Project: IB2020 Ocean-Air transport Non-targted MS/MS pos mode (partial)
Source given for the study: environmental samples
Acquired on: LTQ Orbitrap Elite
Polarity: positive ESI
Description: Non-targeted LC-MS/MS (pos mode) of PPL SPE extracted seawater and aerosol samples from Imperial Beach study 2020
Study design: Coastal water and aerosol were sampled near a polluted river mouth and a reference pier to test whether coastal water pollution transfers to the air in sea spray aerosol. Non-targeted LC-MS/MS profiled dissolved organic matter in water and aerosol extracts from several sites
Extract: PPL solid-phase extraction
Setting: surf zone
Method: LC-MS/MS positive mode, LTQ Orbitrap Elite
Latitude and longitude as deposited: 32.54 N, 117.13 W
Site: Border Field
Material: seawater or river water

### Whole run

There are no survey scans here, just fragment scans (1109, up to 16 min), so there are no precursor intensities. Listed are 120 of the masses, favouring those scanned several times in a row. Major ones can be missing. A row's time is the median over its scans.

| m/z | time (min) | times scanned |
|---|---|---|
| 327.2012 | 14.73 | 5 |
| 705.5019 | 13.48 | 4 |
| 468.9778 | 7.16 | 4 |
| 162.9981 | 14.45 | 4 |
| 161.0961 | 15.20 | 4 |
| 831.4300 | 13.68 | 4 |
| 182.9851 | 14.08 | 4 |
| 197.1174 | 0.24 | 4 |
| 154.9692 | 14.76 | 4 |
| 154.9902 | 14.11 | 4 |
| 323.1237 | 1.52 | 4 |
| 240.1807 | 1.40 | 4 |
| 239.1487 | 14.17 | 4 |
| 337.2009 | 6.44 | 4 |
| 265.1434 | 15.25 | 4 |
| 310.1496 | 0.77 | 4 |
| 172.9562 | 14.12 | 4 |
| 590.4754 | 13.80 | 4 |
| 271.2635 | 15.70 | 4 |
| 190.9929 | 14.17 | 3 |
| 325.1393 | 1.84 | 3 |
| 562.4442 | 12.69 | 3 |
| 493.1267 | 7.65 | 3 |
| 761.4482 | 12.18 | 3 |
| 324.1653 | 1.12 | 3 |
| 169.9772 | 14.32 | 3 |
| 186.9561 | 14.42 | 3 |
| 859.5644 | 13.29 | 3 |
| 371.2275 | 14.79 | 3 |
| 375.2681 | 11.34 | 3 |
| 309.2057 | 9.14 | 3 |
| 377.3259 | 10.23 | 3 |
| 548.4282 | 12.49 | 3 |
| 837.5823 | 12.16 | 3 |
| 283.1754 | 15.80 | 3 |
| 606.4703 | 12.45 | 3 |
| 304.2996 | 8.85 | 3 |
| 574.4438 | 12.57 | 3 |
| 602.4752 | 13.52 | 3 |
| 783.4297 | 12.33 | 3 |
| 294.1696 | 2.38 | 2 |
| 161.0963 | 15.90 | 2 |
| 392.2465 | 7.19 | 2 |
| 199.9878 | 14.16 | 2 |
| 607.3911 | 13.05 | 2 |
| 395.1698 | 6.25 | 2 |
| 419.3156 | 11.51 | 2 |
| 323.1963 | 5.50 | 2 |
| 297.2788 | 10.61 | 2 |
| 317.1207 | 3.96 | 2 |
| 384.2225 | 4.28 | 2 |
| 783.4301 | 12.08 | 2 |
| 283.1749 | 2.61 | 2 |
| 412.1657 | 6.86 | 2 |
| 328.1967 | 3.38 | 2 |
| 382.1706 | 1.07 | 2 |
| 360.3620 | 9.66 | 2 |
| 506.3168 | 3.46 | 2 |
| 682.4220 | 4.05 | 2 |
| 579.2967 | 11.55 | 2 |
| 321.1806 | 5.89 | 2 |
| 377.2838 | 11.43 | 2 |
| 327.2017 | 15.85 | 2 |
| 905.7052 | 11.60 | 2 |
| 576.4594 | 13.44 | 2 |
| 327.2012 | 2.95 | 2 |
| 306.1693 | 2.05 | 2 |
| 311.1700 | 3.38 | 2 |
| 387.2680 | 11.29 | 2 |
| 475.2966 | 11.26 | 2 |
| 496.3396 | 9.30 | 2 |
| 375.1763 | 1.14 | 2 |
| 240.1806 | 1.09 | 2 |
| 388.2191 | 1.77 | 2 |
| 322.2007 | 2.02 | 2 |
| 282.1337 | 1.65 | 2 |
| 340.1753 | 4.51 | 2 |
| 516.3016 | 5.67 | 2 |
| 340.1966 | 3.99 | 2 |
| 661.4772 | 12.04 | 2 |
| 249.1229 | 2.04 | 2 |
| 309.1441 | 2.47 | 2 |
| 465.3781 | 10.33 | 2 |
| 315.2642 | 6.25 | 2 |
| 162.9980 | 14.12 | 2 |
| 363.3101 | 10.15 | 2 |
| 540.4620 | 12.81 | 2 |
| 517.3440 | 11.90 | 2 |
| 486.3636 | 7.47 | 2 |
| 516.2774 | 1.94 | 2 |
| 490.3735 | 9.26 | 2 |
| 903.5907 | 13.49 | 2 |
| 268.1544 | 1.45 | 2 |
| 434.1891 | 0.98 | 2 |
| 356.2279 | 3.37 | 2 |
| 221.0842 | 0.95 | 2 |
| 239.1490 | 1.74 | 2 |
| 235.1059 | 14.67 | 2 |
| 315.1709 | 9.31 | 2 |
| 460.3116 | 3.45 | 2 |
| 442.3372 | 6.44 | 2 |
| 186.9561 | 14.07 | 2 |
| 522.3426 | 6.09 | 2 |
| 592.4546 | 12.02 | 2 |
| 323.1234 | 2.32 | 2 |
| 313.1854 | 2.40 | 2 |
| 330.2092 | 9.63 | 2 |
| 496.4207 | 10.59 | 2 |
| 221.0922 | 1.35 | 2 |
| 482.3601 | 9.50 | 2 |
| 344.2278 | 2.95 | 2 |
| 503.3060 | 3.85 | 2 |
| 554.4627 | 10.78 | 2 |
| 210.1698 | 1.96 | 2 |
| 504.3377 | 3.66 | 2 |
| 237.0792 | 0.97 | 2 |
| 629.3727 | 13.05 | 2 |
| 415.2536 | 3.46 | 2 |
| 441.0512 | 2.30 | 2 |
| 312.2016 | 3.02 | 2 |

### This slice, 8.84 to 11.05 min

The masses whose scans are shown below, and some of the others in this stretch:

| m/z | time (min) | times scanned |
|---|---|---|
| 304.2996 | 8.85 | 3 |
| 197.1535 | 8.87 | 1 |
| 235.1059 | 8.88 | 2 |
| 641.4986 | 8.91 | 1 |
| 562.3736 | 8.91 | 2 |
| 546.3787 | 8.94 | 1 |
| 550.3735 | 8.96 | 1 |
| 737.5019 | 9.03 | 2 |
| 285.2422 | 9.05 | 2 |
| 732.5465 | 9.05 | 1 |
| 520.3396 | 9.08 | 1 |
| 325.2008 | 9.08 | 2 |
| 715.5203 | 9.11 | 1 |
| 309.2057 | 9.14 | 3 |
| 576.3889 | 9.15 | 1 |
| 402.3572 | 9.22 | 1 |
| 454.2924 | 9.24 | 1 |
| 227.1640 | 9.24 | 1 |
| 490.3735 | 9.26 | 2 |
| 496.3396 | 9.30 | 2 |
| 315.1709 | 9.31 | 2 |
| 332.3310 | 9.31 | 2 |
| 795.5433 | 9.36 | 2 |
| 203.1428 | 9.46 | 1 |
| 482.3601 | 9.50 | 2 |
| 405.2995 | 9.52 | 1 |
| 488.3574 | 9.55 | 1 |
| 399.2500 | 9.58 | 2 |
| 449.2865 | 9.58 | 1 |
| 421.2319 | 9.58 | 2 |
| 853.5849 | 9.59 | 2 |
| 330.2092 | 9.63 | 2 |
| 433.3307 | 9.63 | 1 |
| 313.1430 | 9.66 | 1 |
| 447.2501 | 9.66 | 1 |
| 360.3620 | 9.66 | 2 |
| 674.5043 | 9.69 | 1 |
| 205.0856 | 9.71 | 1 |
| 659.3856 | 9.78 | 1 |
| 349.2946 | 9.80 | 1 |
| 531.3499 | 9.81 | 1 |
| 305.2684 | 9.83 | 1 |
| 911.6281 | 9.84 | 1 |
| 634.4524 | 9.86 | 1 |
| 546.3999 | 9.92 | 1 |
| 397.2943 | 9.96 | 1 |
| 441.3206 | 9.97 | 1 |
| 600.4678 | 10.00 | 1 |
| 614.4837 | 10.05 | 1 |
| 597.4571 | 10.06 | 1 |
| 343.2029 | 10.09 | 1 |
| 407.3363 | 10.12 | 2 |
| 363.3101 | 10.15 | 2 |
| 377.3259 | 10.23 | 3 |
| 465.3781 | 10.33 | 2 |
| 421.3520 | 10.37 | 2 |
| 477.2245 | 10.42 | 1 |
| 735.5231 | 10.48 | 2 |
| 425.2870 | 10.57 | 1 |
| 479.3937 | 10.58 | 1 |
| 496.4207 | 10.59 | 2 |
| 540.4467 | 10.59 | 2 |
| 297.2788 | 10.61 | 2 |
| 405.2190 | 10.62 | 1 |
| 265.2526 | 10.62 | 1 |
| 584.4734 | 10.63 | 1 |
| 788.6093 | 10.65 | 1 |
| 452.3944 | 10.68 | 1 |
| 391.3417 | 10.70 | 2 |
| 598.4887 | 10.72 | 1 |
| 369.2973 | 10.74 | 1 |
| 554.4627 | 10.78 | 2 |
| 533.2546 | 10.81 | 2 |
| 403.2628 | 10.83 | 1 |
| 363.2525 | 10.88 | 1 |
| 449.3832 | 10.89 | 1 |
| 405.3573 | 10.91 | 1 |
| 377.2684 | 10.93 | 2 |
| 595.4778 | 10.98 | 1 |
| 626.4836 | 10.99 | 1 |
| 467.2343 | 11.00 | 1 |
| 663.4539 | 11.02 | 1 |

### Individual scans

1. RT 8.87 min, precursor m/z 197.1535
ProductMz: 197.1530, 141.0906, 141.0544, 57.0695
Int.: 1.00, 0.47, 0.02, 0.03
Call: Ion C12H21O2+, likely [M+H]+ of C12H20O2; structure open. Estimated probability 0.90.
Assigned peaks:
- m/z 57.0695 C4H9+
- m/z 141.0906 C8H13O2+
- m/z 197.1530 C12H21O2+ (precursor)

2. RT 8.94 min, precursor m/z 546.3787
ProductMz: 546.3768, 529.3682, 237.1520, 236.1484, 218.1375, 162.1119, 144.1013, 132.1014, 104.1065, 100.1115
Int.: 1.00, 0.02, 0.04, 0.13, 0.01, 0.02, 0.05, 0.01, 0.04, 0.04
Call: [M+H]+ of LDGTS 22:6, C32H51NO6 (rule-based lipid annotation). Double-bond position and branching are not determined.
Assigned peaks:
- m/z 100.1115 C6H14N+
- m/z 132.1014 C6H14NO2+
- m/z 144.1013 C7H14NO2+
- m/z 162.1119 C7H16NO3+
- m/z 218.1375 C10H20NO4+
- m/z 236.1484 C10H22NO5+
- m/z 546.3768 C32H52NO6+ (precursor)

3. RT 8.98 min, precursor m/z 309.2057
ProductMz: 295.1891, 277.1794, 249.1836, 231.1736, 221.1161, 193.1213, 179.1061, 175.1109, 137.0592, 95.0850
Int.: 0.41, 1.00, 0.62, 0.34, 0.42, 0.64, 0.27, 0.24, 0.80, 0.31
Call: The ion is C18H29O4+. Estimated probability 0.97.
Assigned peaks:
- m/z 95.0850 C7H11+
- m/z 137.0592 C8H9O2+
- m/z 175.1109 C12H15O+
- m/z 179.1061 C11H15O2+
- m/z 193.1213 C12H17O2+
- m/z 221.1161 C13H17O3+
- m/z 231.1736 C16H23O+
- m/z 249.1836 C16H25O2+
- m/z 277.1794 C17H25O3+
- m/z 295.1891 C17H27O4+

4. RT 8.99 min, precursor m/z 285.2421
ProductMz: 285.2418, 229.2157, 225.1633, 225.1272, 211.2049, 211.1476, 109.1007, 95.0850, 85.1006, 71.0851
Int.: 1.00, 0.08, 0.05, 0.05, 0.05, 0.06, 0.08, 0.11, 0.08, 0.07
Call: The ion is C17H33O3+. Estimated probability 1.00.
Assigned peaks:
- m/z 71.0851 C5H11+
- m/z 85.1006 C6H13+
- m/z 95.0850 C7H11+
- m/z 109.1007 C8H13+
- m/z 211.2049 C14H27O+
- m/z 229.2157 C14H29O2+
- m/z 285.2418 C17H33O3+ (precursor)

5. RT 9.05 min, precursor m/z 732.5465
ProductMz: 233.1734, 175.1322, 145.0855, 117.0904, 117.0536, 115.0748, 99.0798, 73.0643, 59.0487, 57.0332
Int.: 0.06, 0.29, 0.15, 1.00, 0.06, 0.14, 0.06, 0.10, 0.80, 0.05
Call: Best structure, with high confidence: PPG (12), CC(O)COC(C)COC(C)COC(C)COC(C)COC(C)COC(C)COC(C)COC(C)COC(C)COC(C)COC(C)CO (C36H74O13, [M+NH4]+). Estimated probability 0.92. Likely class: Organooxygen compounds.
Structure candidates for C36H74O13 [M+NH4]+, most likely first:
- PPG (12), CC(O)COC(C)COC(C)COC(C)COC(C)COC(C)COC(C)COC(C)COC(C)COC(C)COC(C)COC(C)CO (0.92)
- other (0.08)
Assigned peaks:
- m/z 57.0332 C3H5O+
- m/z 59.0487 C3H7O+
- m/z 73.0643 C4H9O+
- m/z 99.0798 C6H11O+
- m/z 115.0748 C6H11O2+
- m/z 117.0536 C5H9O3+
- m/z 117.0904 C6H13O2+
- m/z 145.0855 C7H13O3+
- m/z 175.1322 C9H19O3+
- m/z 233.1734 C12H25O4+

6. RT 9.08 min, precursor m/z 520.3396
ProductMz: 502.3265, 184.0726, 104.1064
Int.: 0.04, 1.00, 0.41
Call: [M+H]+ of LPC 18:2, C26H50NO7P (rule-based lipid annotation).
Assigned peaks:
- m/z 104.1064 C5H14NO+
- m/z 184.0726 C5H15NO4P+
- m/z 502.3265 C26H49NO6P+

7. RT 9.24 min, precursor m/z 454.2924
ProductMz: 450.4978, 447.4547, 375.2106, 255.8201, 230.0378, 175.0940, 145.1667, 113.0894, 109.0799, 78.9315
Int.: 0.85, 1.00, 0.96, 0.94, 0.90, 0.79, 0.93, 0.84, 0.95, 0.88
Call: The ion is C21H45NO7P+. This scan alone may not settle the call.

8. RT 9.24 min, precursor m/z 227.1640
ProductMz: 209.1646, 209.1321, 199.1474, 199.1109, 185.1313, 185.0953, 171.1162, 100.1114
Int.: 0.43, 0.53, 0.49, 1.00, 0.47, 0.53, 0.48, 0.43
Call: The ion is C13H23O3+. This scan alone may not settle the call.

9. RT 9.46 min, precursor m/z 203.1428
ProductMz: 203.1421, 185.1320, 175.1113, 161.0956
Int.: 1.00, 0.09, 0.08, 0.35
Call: The ion is C14H19O+. Estimated probability 1.00.
Assigned peaks:
- m/z 161.0956 C11H13O+
- m/z 175.1113 C12H15O+
- m/z 185.1320 C14H17+
- m/z 203.1421 C14H19O+ (precursor)

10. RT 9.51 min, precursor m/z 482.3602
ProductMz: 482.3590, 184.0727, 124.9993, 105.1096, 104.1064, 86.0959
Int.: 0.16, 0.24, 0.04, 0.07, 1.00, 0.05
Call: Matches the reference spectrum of LPC O-16:0: C24H52NO6P, ion [M+H]+.
Assigned peaks:
- m/z 86.0959 C5H12N+
- m/z 104.1064 C5H14NO+
- m/z 124.9993 C2H6O4P+
- m/z 184.0727 C5H15NO4P+
- m/z 482.3590 C24H53NO6P+ (precursor)

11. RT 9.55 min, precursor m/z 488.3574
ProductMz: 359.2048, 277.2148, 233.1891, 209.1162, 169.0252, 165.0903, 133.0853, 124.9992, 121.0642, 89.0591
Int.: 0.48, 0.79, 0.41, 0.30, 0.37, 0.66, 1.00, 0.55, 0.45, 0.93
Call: Likely CC(C)(C)CC(C)(C)c1ccc(OCCOCCOCCOCCOCCOCCO)cc1 (C26H46O7, [M+NH4]+). Estimated probability 0.75. Likely class: Benzene and substituted derivatives.
Structure candidates for C26H46O7 [M+NH4]+, most likely first:
- CC(C)(C)CC(C)(C)c1ccc(OCCOCCOCCOCCOCCOCCO)cc1 (0.75)
- other (0.25)
Assigned peaks:
- m/z 121.0642 C8H9O+
- m/z 165.0903 C10H13O2+
- m/z 209.1162 C12H17O3+
- m/z 233.1891 C16H25O+ (piece *CCOc1ccc(C(C)(C)CC(C)(C)C)cc1)
- m/z 359.2048 C18H31O7+ (piece *c1ccc(OCCOCCOCCOCCOCCOCCO)cc1)

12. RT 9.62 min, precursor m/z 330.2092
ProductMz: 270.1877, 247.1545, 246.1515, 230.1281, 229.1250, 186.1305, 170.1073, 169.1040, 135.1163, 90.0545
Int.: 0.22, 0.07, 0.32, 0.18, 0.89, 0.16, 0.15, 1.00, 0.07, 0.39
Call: Ion C17H32NO3S+, likely [M+H]+ of C17H31NO3S; structure open. Estimated probability 0.90. Likely class: Carboxylic acids and derivatives.
Assigned peaks:
- m/z 90.0545 C3H8NO2+
- m/z 135.1163 C10H15+
- m/z 169.1040 C10H17S+
- m/z 186.1305 C10H20NS+
- m/z 229.1250 C12H21O2S+
- m/z 246.1515 C12H24NO2S+
- m/z 270.1877 C15H28NOS+

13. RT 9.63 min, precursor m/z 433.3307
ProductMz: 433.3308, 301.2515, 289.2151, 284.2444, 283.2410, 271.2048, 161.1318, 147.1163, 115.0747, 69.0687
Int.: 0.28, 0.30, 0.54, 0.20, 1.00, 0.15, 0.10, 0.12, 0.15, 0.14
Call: The ion is C27H45O4+. Estimated probability 1.00.
Assigned peaks:
- m/z 69.0687 C5H9+
- m/z 115.0747 C6H11O2+
- m/z 147.1163 C11H15+
- m/z 161.1318 C12H17+
- m/z 271.2048 C19H27O+
- m/z 283.2410 C21H31+
- m/z 289.2151 C19H29O2+
- m/z 301.2515 C21H33O+
- m/z 433.3308 C27H45O4+ (precursor)

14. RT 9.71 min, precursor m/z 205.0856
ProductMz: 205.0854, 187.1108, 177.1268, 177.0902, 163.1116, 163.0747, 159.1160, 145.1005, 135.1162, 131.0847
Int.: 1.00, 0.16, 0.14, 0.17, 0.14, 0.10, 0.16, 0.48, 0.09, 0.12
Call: The ion is C12H13O3+. May be an in-source fragment. Estimated probability 0.99.
Assigned peaks:
- m/z 131.0847 C10H11+
- m/z 163.0747 C10H11O2+
- m/z 177.0902 C11H13O2+
- m/z 205.0854 C12H13O3+ (precursor)

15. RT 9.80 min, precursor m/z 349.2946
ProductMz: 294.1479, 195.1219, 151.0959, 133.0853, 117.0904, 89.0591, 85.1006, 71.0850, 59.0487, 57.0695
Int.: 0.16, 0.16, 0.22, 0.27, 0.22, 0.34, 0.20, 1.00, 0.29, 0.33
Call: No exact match. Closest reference: 3,6,9,12-Tetraoxatetracosan-1-ol, CCCCCCCCCCCCOCCOCCOCCOCCO ([M+H]+ 363.3105), shifted by -14.0157 (-CH2). That gives C19H40O5 ([M+H]+). The formula is firmer than the structure.
Assigned peaks:
- m/z 57.0695 C4H9+
- m/z 59.0487 C3H7O+
- m/z 71.0850 C5H11+
- m/z 85.1006 C6H13+
- m/z 117.0904 C6H13O2+
- m/z 151.0959 C6H15O4+
- m/z 195.1219 C8H19O5+

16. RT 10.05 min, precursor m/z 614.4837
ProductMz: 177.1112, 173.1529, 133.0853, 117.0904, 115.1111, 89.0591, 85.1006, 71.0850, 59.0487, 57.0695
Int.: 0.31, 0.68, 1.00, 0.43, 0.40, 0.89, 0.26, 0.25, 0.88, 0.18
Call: [M+NH4]+ of C31H64O10; a weak lead is CCCCCCCCCCCCCOCCOCCOCCOCCOCCOCCOCCOCCOCCO or something close to it. Estimated probability 0.52. Likely class: Organooxygen compounds.
Structure candidates for C31H64O10 [M+NH4]+, most likely first:
- CCCCCCCCCCCCCOCCOCCOCCOCCOCCOCCOCCOCCOCCO (0.09)
- CCCCCCCCCCOCC(C)OCC(C)OCC(C)OCCOCCOCCOCCOCCOCCO (0.07)
- CCCCCCCOCC(C)OCC(C)OCC(C)OCC(C)OCC(C)OCC(C)OCCOCCOCCO (in silico) (0.05)
- other (0.79)
Assigned peaks:
- m/z 57.0695 C4H9+
- m/z 59.0487 C3H7O+
- m/z 71.0850 C5H11+
- m/z 85.1006 C6H13+
- m/z 89.0591 C4H9O2+
- m/z 115.1111 C7H15O+
- m/z 117.0904 C6H13O2+
- m/z 133.0853 C6H13O3+
- m/z 173.1529 C10H21O2+
- m/z 177.1112 C8H17O4+

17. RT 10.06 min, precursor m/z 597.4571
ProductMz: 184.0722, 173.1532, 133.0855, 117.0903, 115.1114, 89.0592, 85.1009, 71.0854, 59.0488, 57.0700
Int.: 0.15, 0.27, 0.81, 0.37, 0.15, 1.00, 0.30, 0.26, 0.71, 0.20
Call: Comes out with scan 16, and together they fit one molecule, C31H64O10, as [M+NH4]+ there and [M+H]+ here. The ion is then C31H65O10+.
Structure candidates for C31H64O10 [M+H]+, most likely first:
- CCCCCCCCCCCCCOCCOCCOCCOCCOCCOCCOCCOCCOCCO (0.17)
- CCCCCCCCCCCOCC(C)OCC(C)OCCOCCOCCOCCOCCOCCOCCO (0.04)
- CCCCCCCCCCOCC(C)OCC(C)OCC(C)OCCOCCOCCOCCOCCOCCO (0.03)
- CCCCCCCCCCCCOCC(C)OCCOCCOCCOCCOCCOCCOCCOCCO (in silico) (0.03)
- other (0.73)
Assigned peaks:
- m/z 57.0700 C4H9+
- m/z 59.0488 C3H7O+
- m/z 71.0854 C5H11+
- m/z 85.1009 C6H13+
- m/z 89.0592 C4H9O2+
- m/z 115.1114 C7H15O+
- m/z 117.0903 C6H13O2+
- m/z 133.0855 C6H13O3+
- m/z 173.1532 C10H21O2+

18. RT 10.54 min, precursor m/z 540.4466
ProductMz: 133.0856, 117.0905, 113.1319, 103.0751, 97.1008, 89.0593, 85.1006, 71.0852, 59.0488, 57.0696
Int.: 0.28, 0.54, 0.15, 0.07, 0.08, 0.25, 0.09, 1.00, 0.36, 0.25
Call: Ion C28H62NO8+, likely [M+NH4]+ of C28H58O8; structure open. Estimated probability 0.98.
Assigned peaks:
- m/z 57.0696 C4H9+
- m/z 59.0488 C3H7O+
- m/z 71.0852 C5H11+
- m/z 85.1006 C6H13+
- m/z 97.1008 C7H13+
- m/z 103.0751 C5H11O2+
- m/z 113.1319 C8H17+
- m/z 117.0905 C6H13O2+

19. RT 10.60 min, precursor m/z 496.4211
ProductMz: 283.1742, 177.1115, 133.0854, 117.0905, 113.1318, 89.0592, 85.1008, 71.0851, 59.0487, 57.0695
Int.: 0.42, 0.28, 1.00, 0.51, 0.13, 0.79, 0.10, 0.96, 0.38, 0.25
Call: Ion C26H58NO7+, likely [M+NH4]+ of C26H54O7; structure open. Estimated probability 0.98. Likely class: Organooxygen compounds.
Structure candidates for C26H54O7 [M+NH4]+, most likely first:
- 3,6,9,12,15,18-Hexaoxadotriacontan-1-ol, CCCCCCCCCCCCCCOCCOCCOCCOCCOCCOCCO (0.24)
- other (0.76)
Assigned peaks:
- m/z 57.0695 C4H9+
- m/z 59.0487 C3H7O+
- m/z 71.0851 C5H11+
- m/z 85.1008 C6H13+
- m/z 113.1318 C8H17+
- m/z 117.0905 C6H13O2+
- m/z 283.1742 C12H27O7+

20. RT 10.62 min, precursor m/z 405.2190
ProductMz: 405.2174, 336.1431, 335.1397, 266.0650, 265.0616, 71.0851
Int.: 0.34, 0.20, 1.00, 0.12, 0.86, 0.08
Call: Ion C23H34O4P+, likely [M+H]+ of C23H33O4P; structure open. Estimated probability 0.87.
Structure candidates for C23H33O4P [M+H]+, most likely first:
- CCC(C)(C)c1ccc(OP(=O)(OC)Oc2ccc(C(C)(C)CC)cc2)cc1 (in silico) (0.17)
- other (0.83)
Assigned peaks:
- m/z 71.0851 C5H11+
- m/z 265.0616 C13H14O4P+
- m/z 335.1397 C18H24O4P+
- m/z 405.2174 C23H34O4P+ (precursor)

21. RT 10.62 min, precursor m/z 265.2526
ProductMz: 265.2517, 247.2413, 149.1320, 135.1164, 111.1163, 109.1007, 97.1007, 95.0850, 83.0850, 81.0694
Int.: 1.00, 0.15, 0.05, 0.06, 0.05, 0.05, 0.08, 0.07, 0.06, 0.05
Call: The ion is C18H33O+. Estimated probability 1.00. Likely class: Fatty Acyls.
Assigned peaks:
- m/z 81.0694 C6H9+
- m/z 83.0850 C6H11+
- m/z 95.0850 C7H11+
- m/z 97.1007 C7H13+
- m/z 109.1007 C8H13+
- m/z 111.1163 C8H15+
- m/z 135.1164 C10H15+
- m/z 149.1320 C11H17+
- m/z 247.2413 C18H31+
- m/z 265.2517 C18H33O+ (precursor)

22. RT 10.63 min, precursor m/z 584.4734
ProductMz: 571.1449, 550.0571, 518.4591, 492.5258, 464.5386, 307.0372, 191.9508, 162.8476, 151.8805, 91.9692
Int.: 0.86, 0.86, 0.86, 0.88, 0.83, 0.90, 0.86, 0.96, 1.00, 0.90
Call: Best ion formula, uncertain: C30H66NO9+. This scan alone may not settle the call.

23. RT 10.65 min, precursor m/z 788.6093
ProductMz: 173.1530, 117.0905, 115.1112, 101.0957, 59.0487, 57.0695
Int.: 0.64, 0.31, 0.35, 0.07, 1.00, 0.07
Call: Ion C40H86NO13+, likely [M+NH4]+ of C40H82O13; structure open. Estimated probability 0.87.
Structure candidates for C40H82O13 [M+NH4]+, most likely first:
- CCCCOCC(C)OCC(C)OCC(C)OCC(C)OCC(C)OCC(C)OCC(C)OCC(C)OCC(C)OCC(C)OCC(C)OCC(C)O (0.40)
- CCCCOC(C)COC(C)COC(C)COC(C)COC(C)COC(C)COC(C)COC(C)COC(C)COC(C)COC(C)COC(C)CO (0.26)
- other (0.34)
Assigned peaks:
- m/z 57.0695 C4H9+
- m/z 59.0487 C3H7O+
- m/z 101.0957 C6H13O+
- m/z 115.1112 C7H15O+
- m/z 117.0905 C6H13O2+
- m/z 173.1530 C10H21O2+

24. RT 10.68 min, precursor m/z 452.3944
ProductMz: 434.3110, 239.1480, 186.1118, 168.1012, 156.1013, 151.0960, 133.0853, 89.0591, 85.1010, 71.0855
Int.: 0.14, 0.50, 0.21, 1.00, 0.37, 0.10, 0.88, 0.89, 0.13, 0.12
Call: Best ion formula, uncertain: C24H54NO6+. Estimated probability 0.75.
Assigned peaks:
- m/z 71.0855 C5H11+
- m/z 85.1010 C6H13+
- m/z 151.0960 C6H15O4+
- m/z 156.1013 C8H14NO2+
- m/z 168.1012 C9H14NO2+
- m/z 186.1118 C9H16NO3+
- m/z 239.1480 C10H23O6+

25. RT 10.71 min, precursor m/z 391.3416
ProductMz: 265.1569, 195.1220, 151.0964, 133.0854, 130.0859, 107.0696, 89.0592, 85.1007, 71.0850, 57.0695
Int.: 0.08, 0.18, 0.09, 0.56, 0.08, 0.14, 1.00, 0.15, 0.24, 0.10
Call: [M+H]+ of C22H46O5; a weak lead is 2-[2-[2-(2-tetradecoxyethoxy)ethoxy]ethoxy]ethanol, CCCCCCCCCCCCCCOCCOCCOCCOCCO or something close to it. Estimated probability 0.63. Likely class: Organooxygen compounds.
Assigned peaks:
- m/z 57.0695 C4H9+
- m/z 71.0850 C5H11+
- m/z 85.1007 C6H13+
- m/z 107.0696 C4H11O3+
- m/z 151.0964 C6H15O4+
- m/z 195.1220 C8H19O5+

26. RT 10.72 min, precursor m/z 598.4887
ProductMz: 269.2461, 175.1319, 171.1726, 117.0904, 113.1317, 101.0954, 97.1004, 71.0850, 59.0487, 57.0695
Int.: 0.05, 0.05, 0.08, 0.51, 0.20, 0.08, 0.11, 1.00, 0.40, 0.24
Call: Ion C31H68NO9+, likely [M+NH4]+ of C31H64O9; structure open. Estimated probability 0.90. Likely class: Organooxygen compounds.
Assigned peaks:
- m/z 57.0695 C4H9+
- m/z 59.0487 C3H7O+
- m/z 71.0850 C5H11+
- m/z 97.1004 C7H13+
- m/z 101.0954 C6H13O+
- m/z 113.1317 C8H17+
- m/z 117.0904 C6H13O2+
- m/z 175.1319 C9H19O3+
- m/z 269.2461 C17H33O2+

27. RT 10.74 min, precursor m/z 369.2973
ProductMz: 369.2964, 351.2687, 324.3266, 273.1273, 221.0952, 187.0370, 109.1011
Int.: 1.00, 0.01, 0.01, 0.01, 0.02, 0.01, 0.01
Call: The ion is C20H42NaO4+. This ion alone may not settle the call.

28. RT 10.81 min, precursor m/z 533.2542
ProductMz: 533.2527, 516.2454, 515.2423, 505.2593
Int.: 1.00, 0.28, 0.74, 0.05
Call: Best ion formula, uncertain: C33H33N4O3+. Estimated probability 0.60.
Assigned peaks:
- m/z 505.2593 C32H33N4O2+
- m/z 515.2423 C33H31N4O2+
- m/z 533.2527 C33H33N4O3+ (precursor)

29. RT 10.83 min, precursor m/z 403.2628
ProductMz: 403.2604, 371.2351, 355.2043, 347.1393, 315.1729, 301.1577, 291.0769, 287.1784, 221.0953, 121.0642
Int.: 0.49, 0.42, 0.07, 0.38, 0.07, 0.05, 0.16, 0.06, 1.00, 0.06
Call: Best ion formula, uncertain: C28H35O2+. Estimated probability 0.61.
Assigned peaks:
- m/z 121.0642 C8H9O+
- m/z 221.0953 C16H13O+
- m/z 287.1784 C22H23+
- m/z 301.1577 C22H21O+
- m/z 315.1729 C23H23O+
- m/z 355.2043 C26H27O+
- m/z 371.2351 C27H31O+
- m/z 403.2604 C28H35O2+ (precursor)

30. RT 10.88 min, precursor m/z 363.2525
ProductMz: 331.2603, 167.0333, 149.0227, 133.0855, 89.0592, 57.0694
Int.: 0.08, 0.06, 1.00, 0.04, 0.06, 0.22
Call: Ion C22H35O4+, likely [M+H]+ of C22H34O4; structure open. Estimated probability 0.93. Likely class: Benzene and substituted derivatives.
Structure candidates for C22H34O4 [M+H]+, most likely first:
- Diisoheptyl phthalate, CC(C)CCCCOC(=O)c1ccccc1C(=O)OCCCCC(C)C (0.20)
- Diheptyl phthalate, CCCCCCCOC(=O)c1ccccc1C(=O)OCCCCCCC (0.20)
- bis(2,4-dimethylpentan-3-yl) benzene-1,2-dicarboxylate, CC(C)C(OC(=O)c1ccccc1C(=O)OC(C(C)C)C(C)C)C(C)C (0.05)
- other (0.55)
Assigned peaks:
- m/z 57.0694 C4H9+
- m/z 149.0227 C8H5O3+
- m/z 167.0333 C8H7O4+

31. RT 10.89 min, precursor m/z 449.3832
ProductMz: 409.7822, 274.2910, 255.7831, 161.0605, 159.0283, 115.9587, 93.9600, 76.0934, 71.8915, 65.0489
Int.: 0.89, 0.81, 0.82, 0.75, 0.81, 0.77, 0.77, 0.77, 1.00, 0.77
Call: The ion is C25H53O6+. This scan alone may not settle the call.

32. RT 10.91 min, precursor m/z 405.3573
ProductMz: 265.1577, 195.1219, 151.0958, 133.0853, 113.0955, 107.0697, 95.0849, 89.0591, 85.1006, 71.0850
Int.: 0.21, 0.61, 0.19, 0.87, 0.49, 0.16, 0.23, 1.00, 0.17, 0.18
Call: [M+H]+ of C23H48O5; a weak lead is 2-[2-[2-(2-pentadecoxyethoxy)ethoxy]ethoxy]ethanol, CCCCCCCCCCCCCCCOCCOCCOCCOCCO or something close to it. Estimated probability 0.65. Likely class: Organooxygen compounds.
Assigned peaks:
- m/z 71.0850 C5H11+
- m/z 85.1006 C6H13+
- m/z 95.0849 C7H11+
- m/z 107.0697 C4H11O3+
- m/z 113.0955 C7H13O+
- m/z 151.0958 C6H15O4+
- m/z 195.1219 C8H19O5+

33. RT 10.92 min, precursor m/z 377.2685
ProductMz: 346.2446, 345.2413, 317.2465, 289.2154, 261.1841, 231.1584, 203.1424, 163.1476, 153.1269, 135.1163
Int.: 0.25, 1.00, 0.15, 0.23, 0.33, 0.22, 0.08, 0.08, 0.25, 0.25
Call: Ion C23H37O4+, likely [M+H]+ of C23H36O4; structure open. Estimated probability 0.95.
Assigned peaks:
- m/z 135.1163 C10H15+
- m/z 153.1269 C10H17O+
- m/z 163.1476 C12H19+
- m/z 203.1424 C14H19O+
- m/z 231.1584 C12H23O4+
- m/z 261.1841 C17H25O2+
- m/z 289.2154 C19H29O2+
- m/z 317.2465 C21H33O2+
- m/z 345.2413 C22H33O3+

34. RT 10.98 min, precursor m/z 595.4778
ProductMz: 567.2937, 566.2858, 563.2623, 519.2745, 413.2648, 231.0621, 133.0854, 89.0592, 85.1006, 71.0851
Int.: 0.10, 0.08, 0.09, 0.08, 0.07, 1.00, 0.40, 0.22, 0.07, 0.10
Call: Best ion formula, uncertain: C32H67O9+. This scan alone may not settle the call.

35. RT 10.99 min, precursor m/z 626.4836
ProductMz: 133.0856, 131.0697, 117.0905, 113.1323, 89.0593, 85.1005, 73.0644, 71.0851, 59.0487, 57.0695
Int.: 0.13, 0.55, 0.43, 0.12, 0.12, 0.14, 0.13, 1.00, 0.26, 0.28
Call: [M+NH4]+ of C32H64O10; a weak lead is CCCCCCCCCCCCCCCC(=O)OCCOCCOCCOCCOCCOCCOCCOCCO or something close to it. This scan alone may not settle the call. Estimated probability 0.69.
Assigned peaks:
- m/z 57.0695 C4H9+
- m/z 59.0487 C3H7O+
- m/z 71.0851 C5H11+
- m/z 73.0644 C4H9O+
- m/z 85.1005 C6H13+
- m/z 89.0593 C4H9O2+
- m/z 113.1323 C8H17+
- m/z 117.0905 C6H13O2+
- m/z 131.0697 C6H11O3+
- m/z 133.0856 C6H13O3+

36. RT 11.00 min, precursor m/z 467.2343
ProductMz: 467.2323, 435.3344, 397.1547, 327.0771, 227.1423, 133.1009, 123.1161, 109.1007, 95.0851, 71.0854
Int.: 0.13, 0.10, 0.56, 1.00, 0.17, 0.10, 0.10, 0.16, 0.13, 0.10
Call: By mass alone: 133.1009 C10H13+, 123.1161 C9H15+, 109.1007 C8H13+, 95.0851 C7H11+, 71.0854 C5H11+. Candidate ion formulas, none certain: C28H36O4P+, score 0.50. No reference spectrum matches.

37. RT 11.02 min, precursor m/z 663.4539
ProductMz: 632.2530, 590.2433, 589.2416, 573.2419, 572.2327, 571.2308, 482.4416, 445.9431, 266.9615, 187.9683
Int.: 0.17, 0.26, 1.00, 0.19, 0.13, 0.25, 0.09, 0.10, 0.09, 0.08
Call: The ion is C42H64O4P+. This scan alone may not settle the call.

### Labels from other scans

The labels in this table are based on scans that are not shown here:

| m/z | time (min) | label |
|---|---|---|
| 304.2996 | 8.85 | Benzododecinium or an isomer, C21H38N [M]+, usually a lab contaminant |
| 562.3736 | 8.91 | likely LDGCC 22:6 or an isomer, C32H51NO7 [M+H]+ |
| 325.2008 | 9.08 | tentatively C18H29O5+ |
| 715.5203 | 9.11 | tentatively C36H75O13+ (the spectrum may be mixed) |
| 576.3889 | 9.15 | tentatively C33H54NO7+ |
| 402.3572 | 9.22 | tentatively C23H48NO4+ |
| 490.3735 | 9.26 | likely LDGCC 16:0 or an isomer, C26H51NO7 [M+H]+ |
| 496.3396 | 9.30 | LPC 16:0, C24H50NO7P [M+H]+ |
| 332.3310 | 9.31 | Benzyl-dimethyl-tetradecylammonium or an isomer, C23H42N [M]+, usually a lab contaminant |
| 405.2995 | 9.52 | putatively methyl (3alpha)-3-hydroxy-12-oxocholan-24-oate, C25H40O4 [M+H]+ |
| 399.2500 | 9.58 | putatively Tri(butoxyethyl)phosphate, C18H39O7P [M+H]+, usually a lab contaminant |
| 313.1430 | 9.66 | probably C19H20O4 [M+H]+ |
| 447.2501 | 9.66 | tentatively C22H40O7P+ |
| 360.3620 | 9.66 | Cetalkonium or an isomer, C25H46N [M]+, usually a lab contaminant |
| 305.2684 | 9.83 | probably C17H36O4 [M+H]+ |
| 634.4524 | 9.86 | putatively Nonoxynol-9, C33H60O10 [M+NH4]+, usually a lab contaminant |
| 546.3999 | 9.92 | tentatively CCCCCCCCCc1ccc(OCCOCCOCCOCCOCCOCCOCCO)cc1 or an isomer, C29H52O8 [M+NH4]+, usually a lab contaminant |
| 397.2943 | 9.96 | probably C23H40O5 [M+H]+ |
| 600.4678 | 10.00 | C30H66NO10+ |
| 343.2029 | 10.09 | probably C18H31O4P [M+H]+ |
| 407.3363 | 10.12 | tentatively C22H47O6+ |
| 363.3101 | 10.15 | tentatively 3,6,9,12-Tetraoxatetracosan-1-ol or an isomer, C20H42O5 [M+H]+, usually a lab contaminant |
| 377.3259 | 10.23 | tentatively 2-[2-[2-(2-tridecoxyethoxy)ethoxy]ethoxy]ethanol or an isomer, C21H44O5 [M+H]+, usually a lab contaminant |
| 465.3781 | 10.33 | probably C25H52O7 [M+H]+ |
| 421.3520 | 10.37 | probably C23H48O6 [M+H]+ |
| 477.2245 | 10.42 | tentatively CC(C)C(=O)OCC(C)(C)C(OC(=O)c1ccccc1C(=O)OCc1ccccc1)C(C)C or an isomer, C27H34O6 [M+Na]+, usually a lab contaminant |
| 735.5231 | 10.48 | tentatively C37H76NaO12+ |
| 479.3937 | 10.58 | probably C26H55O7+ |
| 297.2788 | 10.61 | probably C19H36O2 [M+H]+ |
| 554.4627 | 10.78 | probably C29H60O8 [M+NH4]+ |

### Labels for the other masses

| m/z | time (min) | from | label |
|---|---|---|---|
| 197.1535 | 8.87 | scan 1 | probably C12H20O2 [M+H]+ |
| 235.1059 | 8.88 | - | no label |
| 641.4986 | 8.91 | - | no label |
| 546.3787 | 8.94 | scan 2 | LDGTS 22:6, C32H51NO6 [M+H]+ |
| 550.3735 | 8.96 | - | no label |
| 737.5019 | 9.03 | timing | probably [M+Na]+ of the molecule that gives 732.5465 (PPG (12)), usually a lab contaminant |
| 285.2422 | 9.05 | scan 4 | C17H33O3+ |
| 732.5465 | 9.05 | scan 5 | PPG (12), C36H74O13 [M+NH4]+, usually a lab contaminant |
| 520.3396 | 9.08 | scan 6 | LPC 18:2, C26H50NO7P [M+H]+ |
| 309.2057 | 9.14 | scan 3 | C18H29O4+ |
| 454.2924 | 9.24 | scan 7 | probably C21H45NO7P+ |
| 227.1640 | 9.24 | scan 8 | probably C13H23O3+ |
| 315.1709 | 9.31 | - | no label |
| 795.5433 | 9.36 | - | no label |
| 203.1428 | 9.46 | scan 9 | C14H19O+ |
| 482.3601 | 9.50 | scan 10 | putatively LPC O-16:0, C24H52NO6P [M+H]+ |
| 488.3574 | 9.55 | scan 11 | likely CC(C)(C)CC(C)(C)c1ccc(OCCOCCOCCOCCOCCOCCO)cc1, C26H46O7 [M+NH4]+, usually a lab contaminant |
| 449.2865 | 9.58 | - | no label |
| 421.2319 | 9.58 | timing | probably [M+Na]+ of the molecule that gives 399.2500 (putatively Tri(butoxyethyl)phosphate), usually a lab contaminant |
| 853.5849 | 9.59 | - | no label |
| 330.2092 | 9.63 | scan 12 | probably C17H31NO3S [M+H]+ |
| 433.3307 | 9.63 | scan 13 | C27H45O4+ |
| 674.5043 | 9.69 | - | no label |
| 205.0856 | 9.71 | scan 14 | C12H13O3+ |
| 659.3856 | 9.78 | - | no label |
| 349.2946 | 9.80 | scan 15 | probably C19H40O5 [M+H]+ |
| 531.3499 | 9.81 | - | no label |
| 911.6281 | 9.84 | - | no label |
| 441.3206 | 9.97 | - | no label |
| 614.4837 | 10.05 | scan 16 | tentatively CCCCCCCCCCCCCOCCOCCOCCOCCOCCOCCOCCOCCOCCO or an isomer, C31H64O10 [M+NH4]+, usually a lab contaminant |
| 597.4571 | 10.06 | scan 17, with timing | probably [M+H]+ of the molecule that gives 614.4837 (tentatively CCCCCCCCCCCCCOCCOCCOCCOCCOCCOCCOCCOCCOCCO or an isomer), usually a lab contaminant |
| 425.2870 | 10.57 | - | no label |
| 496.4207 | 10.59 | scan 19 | probably C26H54O7 [M+NH4]+ |
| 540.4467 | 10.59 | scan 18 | probably C28H58O8 [M+NH4]+ |
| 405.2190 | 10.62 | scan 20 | probably C23H33O4P [M+H]+ |
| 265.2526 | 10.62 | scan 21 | C18H33O+ |
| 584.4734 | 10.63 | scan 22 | tentatively C30H66NO9+ |
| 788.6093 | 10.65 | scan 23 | probably C40H82O13 [M+NH4]+ |
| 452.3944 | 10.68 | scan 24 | tentatively C24H54NO6+ |
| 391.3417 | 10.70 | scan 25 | tentatively 2-[2-[2-(2-tetradecoxyethoxy)ethoxy]ethoxy]ethanol or an isomer, C22H46O5 [M+H]+, usually a lab contaminant |
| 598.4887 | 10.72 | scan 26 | probably C31H64O9 [M+NH4]+ |
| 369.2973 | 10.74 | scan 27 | probably C20H42NaO4+ |
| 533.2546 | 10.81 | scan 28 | tentatively C33H33N4O3+ |
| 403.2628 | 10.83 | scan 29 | tentatively C28H35O2+ |
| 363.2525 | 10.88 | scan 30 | probably C22H34O4 [M+H]+ |
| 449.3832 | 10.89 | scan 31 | probably C25H53O6+ |
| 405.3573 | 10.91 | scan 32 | tentatively 2-[2-[2-(2-pentadecoxyethoxy)ethoxy]ethoxy]ethanol or an isomer, C23H48O5 [M+H]+, usually a lab contaminant |
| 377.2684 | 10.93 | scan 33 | probably C23H36O4 [M+H]+ |
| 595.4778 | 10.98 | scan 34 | tentatively C32H67O9+ |
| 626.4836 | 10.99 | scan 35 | tentatively CCCCCCCCCCCCCCCC(=O)OCCOCCOCCOCCOCCOCCOCCOCCO or an isomer, C32H64O10 [M+NH4]+, usually a lab contaminant |
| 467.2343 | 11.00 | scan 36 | no label |
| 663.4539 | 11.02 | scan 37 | probably C42H64O4P+ |

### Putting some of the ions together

- At 9.05 min, 2 masses probably come from one molecule, PPG (12) (C36H74O13), usually a lab contaminant: 732.5465 [M+NH4]+ and 737.5019 [M+Na]+.
- At 9.58 min, 2 masses probably come from one molecule, putatively Tri(butoxyethyl)phosphate (C18H39O7P), usually a lab contaminant: 399.2500 [M+H]+ and 421.2319 [M+Na]+.
- At 10.05 min, 2 masses probably come from one molecule, tentatively CCCCCCCCCCCCCOCCOCCOCCOCCOCCOCCOCCOCCOCCO or an isomer (C31H64O10), usually a lab contaminant: 614.4837 [M+NH4]+ and 597.4571 [M+H]+.